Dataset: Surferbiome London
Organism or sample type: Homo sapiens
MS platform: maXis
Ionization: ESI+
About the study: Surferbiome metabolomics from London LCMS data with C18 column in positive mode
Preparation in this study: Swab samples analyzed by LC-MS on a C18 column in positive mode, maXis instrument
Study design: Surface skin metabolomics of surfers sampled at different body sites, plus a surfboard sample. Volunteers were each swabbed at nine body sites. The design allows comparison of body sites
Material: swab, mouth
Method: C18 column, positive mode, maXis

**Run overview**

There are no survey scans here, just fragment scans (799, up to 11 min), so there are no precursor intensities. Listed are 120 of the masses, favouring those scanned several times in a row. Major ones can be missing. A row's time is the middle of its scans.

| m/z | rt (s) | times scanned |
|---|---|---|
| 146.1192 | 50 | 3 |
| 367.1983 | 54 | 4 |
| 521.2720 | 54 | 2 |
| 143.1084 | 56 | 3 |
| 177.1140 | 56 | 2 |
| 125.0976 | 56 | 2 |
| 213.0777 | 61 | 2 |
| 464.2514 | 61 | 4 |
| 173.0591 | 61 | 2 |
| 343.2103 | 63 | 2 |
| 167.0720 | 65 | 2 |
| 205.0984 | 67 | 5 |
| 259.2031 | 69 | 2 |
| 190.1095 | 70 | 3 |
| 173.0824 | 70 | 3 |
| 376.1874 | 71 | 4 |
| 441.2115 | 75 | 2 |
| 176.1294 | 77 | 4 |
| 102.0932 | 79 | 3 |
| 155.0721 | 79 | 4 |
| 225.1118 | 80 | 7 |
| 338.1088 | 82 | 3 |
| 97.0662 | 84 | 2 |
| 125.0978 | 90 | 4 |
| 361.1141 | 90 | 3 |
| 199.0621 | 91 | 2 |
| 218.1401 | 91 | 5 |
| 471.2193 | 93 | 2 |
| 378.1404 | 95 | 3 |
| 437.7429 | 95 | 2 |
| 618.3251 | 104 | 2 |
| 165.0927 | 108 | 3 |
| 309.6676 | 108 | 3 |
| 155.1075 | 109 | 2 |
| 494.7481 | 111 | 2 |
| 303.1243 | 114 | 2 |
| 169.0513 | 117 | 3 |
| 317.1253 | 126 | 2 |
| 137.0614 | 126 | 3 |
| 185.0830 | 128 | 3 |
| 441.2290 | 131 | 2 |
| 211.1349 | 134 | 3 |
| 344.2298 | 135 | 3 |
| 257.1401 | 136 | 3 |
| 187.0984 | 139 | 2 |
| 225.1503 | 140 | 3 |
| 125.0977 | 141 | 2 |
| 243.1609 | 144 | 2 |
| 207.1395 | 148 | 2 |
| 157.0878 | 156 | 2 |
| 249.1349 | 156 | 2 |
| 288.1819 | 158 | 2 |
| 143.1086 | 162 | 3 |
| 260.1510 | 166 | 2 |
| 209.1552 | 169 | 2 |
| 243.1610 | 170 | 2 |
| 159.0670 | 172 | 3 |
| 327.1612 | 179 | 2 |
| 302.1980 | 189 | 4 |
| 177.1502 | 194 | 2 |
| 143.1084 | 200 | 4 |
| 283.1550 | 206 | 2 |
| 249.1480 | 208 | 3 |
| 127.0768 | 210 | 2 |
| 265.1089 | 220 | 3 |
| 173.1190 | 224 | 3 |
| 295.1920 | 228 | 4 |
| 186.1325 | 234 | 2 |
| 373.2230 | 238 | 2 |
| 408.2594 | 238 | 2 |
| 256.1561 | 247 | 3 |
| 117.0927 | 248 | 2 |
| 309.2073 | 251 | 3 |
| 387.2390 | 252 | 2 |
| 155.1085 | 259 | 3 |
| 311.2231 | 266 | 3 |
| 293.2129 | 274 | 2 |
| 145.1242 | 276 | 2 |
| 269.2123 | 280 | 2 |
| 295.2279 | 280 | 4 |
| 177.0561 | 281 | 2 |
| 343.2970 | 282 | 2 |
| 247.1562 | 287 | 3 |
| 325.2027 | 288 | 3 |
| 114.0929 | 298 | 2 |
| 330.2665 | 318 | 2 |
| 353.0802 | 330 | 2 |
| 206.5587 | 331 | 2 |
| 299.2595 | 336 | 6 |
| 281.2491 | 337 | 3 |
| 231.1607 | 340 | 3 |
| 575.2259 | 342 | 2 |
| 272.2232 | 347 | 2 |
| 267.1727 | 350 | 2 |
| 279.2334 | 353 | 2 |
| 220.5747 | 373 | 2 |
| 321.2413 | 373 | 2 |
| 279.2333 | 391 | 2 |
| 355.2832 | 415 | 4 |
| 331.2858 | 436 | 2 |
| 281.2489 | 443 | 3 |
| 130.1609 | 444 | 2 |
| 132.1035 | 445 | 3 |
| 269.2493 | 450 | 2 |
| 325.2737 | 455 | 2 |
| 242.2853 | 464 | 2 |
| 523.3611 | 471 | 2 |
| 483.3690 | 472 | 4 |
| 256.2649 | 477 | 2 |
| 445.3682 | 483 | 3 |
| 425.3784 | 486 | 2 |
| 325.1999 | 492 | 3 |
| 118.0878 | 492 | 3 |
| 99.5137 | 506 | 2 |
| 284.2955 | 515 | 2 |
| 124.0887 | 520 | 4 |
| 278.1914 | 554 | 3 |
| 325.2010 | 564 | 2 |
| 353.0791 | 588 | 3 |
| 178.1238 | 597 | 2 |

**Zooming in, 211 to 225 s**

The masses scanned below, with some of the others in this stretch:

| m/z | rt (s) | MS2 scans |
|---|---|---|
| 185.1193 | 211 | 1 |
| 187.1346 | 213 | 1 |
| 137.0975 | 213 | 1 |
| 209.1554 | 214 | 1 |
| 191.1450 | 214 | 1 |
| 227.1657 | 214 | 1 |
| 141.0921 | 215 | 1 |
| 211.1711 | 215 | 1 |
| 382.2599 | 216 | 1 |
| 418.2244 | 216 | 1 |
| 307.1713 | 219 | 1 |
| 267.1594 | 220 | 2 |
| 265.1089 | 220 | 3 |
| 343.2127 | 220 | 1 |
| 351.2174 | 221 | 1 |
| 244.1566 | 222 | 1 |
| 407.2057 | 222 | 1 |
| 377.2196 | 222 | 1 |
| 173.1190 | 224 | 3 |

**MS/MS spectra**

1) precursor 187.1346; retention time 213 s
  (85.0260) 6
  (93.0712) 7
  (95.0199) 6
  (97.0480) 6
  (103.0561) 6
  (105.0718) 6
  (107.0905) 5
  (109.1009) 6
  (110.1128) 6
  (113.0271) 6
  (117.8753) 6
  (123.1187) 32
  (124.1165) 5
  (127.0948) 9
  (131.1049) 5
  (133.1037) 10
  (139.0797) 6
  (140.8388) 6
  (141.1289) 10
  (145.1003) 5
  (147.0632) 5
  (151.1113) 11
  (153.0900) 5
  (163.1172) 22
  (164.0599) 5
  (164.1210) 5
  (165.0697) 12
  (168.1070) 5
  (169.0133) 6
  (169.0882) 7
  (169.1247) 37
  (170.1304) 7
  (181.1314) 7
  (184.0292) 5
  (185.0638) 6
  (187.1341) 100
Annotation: Losses from the precursor: CH2O2 to 141.1289, CH2O2 + H2O to 123.1187. Fragments with one fitting formula: 145.1003 C11H13+, 109.1009 C8H13+.

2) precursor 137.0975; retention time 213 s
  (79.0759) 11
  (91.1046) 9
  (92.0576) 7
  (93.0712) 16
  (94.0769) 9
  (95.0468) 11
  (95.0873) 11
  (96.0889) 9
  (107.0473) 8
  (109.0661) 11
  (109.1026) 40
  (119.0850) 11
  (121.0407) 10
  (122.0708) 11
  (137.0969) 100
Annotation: Losses from the precursor: CO to 109.1026, C2H4 to 109.0661, C2H2O to 95.0873. Fragments with one fitting formula: 119.0850 C9H11+.

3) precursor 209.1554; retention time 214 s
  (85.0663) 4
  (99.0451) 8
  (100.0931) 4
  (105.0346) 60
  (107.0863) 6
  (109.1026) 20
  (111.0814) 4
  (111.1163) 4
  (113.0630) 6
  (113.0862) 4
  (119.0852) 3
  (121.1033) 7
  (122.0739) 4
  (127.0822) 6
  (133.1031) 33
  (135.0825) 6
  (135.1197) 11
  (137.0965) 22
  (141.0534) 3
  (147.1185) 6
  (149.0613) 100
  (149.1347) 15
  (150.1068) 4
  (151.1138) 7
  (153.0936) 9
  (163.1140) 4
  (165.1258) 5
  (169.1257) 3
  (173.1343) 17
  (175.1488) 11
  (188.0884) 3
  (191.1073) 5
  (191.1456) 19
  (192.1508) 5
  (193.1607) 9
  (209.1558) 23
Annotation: Losses from the precursor: 2 H2O to 173.1343. Fragments with one fitting formula: 137.0965 C9H13O+.

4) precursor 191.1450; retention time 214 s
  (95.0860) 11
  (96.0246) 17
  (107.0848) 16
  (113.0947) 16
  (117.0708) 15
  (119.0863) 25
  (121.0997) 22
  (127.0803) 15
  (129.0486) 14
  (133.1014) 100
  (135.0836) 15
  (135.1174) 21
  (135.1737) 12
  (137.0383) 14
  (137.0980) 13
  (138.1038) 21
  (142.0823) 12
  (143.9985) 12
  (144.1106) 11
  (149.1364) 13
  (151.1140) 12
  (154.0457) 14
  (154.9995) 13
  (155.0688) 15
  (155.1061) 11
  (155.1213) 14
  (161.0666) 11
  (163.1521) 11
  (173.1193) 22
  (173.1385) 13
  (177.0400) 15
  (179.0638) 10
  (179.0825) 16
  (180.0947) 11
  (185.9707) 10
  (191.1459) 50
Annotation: Fragments with one fitting formula: 133.1014 C10H13+, 95.0860 C7H11+.

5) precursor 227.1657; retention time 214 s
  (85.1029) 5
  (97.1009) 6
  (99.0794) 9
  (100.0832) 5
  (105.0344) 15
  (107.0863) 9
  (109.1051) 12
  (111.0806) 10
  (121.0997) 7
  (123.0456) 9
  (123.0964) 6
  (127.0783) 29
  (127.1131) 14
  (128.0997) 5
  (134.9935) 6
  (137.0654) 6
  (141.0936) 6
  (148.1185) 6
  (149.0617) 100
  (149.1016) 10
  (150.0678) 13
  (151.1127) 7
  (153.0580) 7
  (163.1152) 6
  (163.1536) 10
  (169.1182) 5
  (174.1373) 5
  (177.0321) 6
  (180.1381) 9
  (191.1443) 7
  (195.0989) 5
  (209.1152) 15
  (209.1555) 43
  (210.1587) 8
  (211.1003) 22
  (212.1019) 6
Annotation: Tentative composition C13H23O3+. A better scan would help confirm this. Some main peaks are unassigned, so the spectrum may be mixed.

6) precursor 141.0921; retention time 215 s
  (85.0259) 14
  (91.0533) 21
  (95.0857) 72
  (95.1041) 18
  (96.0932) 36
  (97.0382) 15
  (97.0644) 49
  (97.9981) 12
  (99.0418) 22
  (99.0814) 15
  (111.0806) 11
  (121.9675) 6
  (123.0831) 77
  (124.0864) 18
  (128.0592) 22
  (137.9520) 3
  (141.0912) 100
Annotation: Tentative composition C8H13O2+. May be an in-source fragment.

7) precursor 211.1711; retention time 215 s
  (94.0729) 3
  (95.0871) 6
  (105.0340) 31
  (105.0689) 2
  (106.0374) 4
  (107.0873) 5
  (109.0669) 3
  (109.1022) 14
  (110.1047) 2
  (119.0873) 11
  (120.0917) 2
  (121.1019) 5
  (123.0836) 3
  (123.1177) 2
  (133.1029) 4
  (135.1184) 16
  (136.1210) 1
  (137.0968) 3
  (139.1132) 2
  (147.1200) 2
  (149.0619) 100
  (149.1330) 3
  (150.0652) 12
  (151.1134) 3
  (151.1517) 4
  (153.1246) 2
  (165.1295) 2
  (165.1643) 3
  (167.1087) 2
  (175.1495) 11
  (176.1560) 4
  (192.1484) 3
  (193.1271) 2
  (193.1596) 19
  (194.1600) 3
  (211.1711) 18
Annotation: Losses from the precursor: H2O to 193.1596, 2 H2O to 175.1495.

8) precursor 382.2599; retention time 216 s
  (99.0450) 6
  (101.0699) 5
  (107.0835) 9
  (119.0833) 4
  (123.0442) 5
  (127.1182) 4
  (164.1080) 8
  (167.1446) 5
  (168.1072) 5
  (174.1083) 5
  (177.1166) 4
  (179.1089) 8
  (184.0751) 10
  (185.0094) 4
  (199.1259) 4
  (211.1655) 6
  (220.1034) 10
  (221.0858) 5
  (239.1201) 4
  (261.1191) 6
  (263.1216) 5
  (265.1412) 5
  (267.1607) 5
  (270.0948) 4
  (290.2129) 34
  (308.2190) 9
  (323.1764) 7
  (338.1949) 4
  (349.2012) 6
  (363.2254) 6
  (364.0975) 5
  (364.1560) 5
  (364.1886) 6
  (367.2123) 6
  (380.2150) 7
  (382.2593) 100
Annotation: Tentative composition C21H36NO5+. A better scan would help confirm this.

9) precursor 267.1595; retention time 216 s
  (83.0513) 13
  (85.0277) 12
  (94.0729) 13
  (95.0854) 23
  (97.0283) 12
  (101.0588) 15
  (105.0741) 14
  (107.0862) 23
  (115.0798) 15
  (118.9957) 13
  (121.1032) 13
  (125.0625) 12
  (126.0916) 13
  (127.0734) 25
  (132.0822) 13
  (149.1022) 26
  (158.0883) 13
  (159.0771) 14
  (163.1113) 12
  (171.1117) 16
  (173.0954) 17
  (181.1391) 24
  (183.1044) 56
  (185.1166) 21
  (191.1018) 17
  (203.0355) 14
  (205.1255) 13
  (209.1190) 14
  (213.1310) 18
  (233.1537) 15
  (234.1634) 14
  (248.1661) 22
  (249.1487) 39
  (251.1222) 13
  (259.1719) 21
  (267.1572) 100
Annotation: Ion C15H23O4+, likely [M+H]+ of C15H22O4; structure open. Some main peaks are unassigned, so the spectrum may be mixed.

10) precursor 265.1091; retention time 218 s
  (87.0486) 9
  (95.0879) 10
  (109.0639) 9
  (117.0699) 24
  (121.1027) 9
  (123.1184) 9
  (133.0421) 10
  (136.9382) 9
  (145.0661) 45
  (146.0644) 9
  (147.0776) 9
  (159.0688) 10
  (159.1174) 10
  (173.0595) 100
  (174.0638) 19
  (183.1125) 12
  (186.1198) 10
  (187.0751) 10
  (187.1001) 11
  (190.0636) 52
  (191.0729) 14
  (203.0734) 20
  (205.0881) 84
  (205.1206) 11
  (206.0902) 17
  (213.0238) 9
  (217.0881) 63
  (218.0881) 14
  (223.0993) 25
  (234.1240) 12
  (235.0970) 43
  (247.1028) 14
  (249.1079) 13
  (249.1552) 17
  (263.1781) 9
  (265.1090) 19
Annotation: Tentative composition C14H17O5+. A better scan would help confirm this.

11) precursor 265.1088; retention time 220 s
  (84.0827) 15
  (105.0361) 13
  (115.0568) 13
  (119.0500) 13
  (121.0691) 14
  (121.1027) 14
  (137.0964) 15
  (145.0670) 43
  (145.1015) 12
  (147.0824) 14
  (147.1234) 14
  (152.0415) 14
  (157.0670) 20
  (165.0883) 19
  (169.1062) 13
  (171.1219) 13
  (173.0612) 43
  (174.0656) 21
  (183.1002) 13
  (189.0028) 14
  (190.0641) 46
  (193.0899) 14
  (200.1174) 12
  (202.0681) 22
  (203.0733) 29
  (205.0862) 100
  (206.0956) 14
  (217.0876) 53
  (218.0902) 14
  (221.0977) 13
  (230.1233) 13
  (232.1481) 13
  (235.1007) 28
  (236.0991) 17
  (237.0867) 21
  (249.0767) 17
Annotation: Losses from the precursor: C2H4O2 to 205.0862, C6H10O4 to 119.0500. Fragments with one fitting formula: 147.1234 C5H15N4O+, 145.1015 C11H13+, 137.0964 C9H13O+.

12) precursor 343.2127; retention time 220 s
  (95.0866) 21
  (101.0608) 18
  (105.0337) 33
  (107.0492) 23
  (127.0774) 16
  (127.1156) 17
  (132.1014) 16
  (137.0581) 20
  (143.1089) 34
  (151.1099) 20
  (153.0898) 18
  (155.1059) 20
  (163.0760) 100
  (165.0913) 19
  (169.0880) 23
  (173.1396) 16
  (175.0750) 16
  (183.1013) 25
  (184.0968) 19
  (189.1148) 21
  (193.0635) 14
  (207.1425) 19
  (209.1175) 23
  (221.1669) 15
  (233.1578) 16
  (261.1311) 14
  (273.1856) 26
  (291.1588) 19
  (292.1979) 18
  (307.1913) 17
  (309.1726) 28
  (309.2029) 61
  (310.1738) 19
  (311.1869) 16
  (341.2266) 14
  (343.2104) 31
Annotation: Losses from the precursor: 2 H2O to 307.1913. Fragments with one fitting formula: 165.0913 C10H13O2+, 107.0492 C7H7O+.

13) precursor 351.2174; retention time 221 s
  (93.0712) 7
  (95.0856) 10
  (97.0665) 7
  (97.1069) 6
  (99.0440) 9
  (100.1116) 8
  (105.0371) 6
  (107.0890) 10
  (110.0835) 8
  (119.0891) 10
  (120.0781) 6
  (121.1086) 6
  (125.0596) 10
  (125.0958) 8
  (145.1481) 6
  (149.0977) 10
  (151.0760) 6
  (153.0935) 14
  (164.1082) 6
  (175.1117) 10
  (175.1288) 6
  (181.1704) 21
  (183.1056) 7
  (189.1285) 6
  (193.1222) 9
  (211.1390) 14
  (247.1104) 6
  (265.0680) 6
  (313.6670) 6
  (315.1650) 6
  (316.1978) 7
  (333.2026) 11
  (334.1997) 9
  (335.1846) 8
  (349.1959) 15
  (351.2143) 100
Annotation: Ion C20H31O5+, likely [M+H]+ of C20H30O5; structure open.

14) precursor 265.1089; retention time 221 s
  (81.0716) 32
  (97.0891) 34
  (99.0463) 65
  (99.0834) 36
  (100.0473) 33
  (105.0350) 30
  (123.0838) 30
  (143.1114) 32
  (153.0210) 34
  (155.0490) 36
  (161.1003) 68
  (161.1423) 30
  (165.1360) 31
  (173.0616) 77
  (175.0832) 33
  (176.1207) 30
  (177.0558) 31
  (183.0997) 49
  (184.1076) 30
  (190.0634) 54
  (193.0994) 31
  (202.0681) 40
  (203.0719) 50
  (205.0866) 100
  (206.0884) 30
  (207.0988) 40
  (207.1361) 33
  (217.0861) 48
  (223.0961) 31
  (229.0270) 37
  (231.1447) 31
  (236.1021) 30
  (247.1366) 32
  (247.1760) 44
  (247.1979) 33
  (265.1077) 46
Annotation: The ion is C14H17O5+. A better scan would help confirm this. Some main peaks are unassigned, so the spectrum may be mixed.

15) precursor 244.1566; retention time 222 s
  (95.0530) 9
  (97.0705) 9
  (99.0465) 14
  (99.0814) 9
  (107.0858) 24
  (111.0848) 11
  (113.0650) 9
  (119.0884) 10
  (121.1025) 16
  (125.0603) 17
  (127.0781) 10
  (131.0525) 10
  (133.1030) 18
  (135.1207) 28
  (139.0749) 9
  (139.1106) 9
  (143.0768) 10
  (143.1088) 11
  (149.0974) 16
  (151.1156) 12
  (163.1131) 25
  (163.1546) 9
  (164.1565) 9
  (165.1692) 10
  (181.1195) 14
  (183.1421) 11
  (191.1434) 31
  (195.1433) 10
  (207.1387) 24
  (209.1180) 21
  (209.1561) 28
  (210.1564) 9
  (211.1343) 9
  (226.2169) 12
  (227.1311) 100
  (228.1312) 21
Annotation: Losses from the precursor: H2O + NH3 to 209.1180. Fragments with one fitting formula: 107.0858 C8H11+.

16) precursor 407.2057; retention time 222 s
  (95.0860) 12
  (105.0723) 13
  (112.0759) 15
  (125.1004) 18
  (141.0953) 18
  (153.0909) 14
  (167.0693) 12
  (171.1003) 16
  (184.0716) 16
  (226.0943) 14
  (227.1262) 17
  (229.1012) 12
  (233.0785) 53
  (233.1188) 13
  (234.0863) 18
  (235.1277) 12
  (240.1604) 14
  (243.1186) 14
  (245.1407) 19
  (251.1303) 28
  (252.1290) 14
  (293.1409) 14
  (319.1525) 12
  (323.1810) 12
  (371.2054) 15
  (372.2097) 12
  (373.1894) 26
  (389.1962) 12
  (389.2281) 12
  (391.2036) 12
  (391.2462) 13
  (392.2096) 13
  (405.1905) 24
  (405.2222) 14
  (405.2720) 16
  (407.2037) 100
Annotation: Fragments with one fitting formula: 112.0759 C6H10NO+, 95.0860 C7H11+.

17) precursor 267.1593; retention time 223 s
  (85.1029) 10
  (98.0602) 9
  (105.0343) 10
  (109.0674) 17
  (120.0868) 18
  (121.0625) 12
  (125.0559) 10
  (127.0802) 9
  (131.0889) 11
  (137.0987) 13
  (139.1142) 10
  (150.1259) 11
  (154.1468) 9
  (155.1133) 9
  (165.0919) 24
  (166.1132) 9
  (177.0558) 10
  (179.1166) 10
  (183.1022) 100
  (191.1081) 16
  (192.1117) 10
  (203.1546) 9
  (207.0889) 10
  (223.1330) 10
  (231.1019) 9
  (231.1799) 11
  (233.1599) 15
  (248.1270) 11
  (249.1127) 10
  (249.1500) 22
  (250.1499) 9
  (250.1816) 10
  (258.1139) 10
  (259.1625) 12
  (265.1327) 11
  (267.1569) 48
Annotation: Tentative composition C15H23O4+.

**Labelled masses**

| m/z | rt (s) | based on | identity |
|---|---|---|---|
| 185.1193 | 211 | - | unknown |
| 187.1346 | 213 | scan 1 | unknown |
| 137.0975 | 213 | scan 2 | unknown |
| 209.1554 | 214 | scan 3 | unknown |
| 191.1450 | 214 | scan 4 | unknown |
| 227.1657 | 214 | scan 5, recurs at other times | tentatively C13H23O3+ (the spectrum may be mixed) (perhaps background, or a peak's tail) |
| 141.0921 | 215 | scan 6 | tentatively C8H13O2+ |
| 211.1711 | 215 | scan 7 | unknown |
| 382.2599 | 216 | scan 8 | tentatively C21H36NO5+ |
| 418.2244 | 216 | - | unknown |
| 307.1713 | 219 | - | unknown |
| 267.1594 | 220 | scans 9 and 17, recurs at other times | probably C15H22O4 [M+H]+ (the spectrum may be mixed) (perhaps background, or a peak's tail) |
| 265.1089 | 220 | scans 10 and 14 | tentatively C14H17O5+ |
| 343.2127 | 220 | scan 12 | unknown |
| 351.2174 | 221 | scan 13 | probably C20H30O5 [M+H]+ |
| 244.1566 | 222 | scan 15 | unknown |
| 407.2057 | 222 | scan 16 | unknown |
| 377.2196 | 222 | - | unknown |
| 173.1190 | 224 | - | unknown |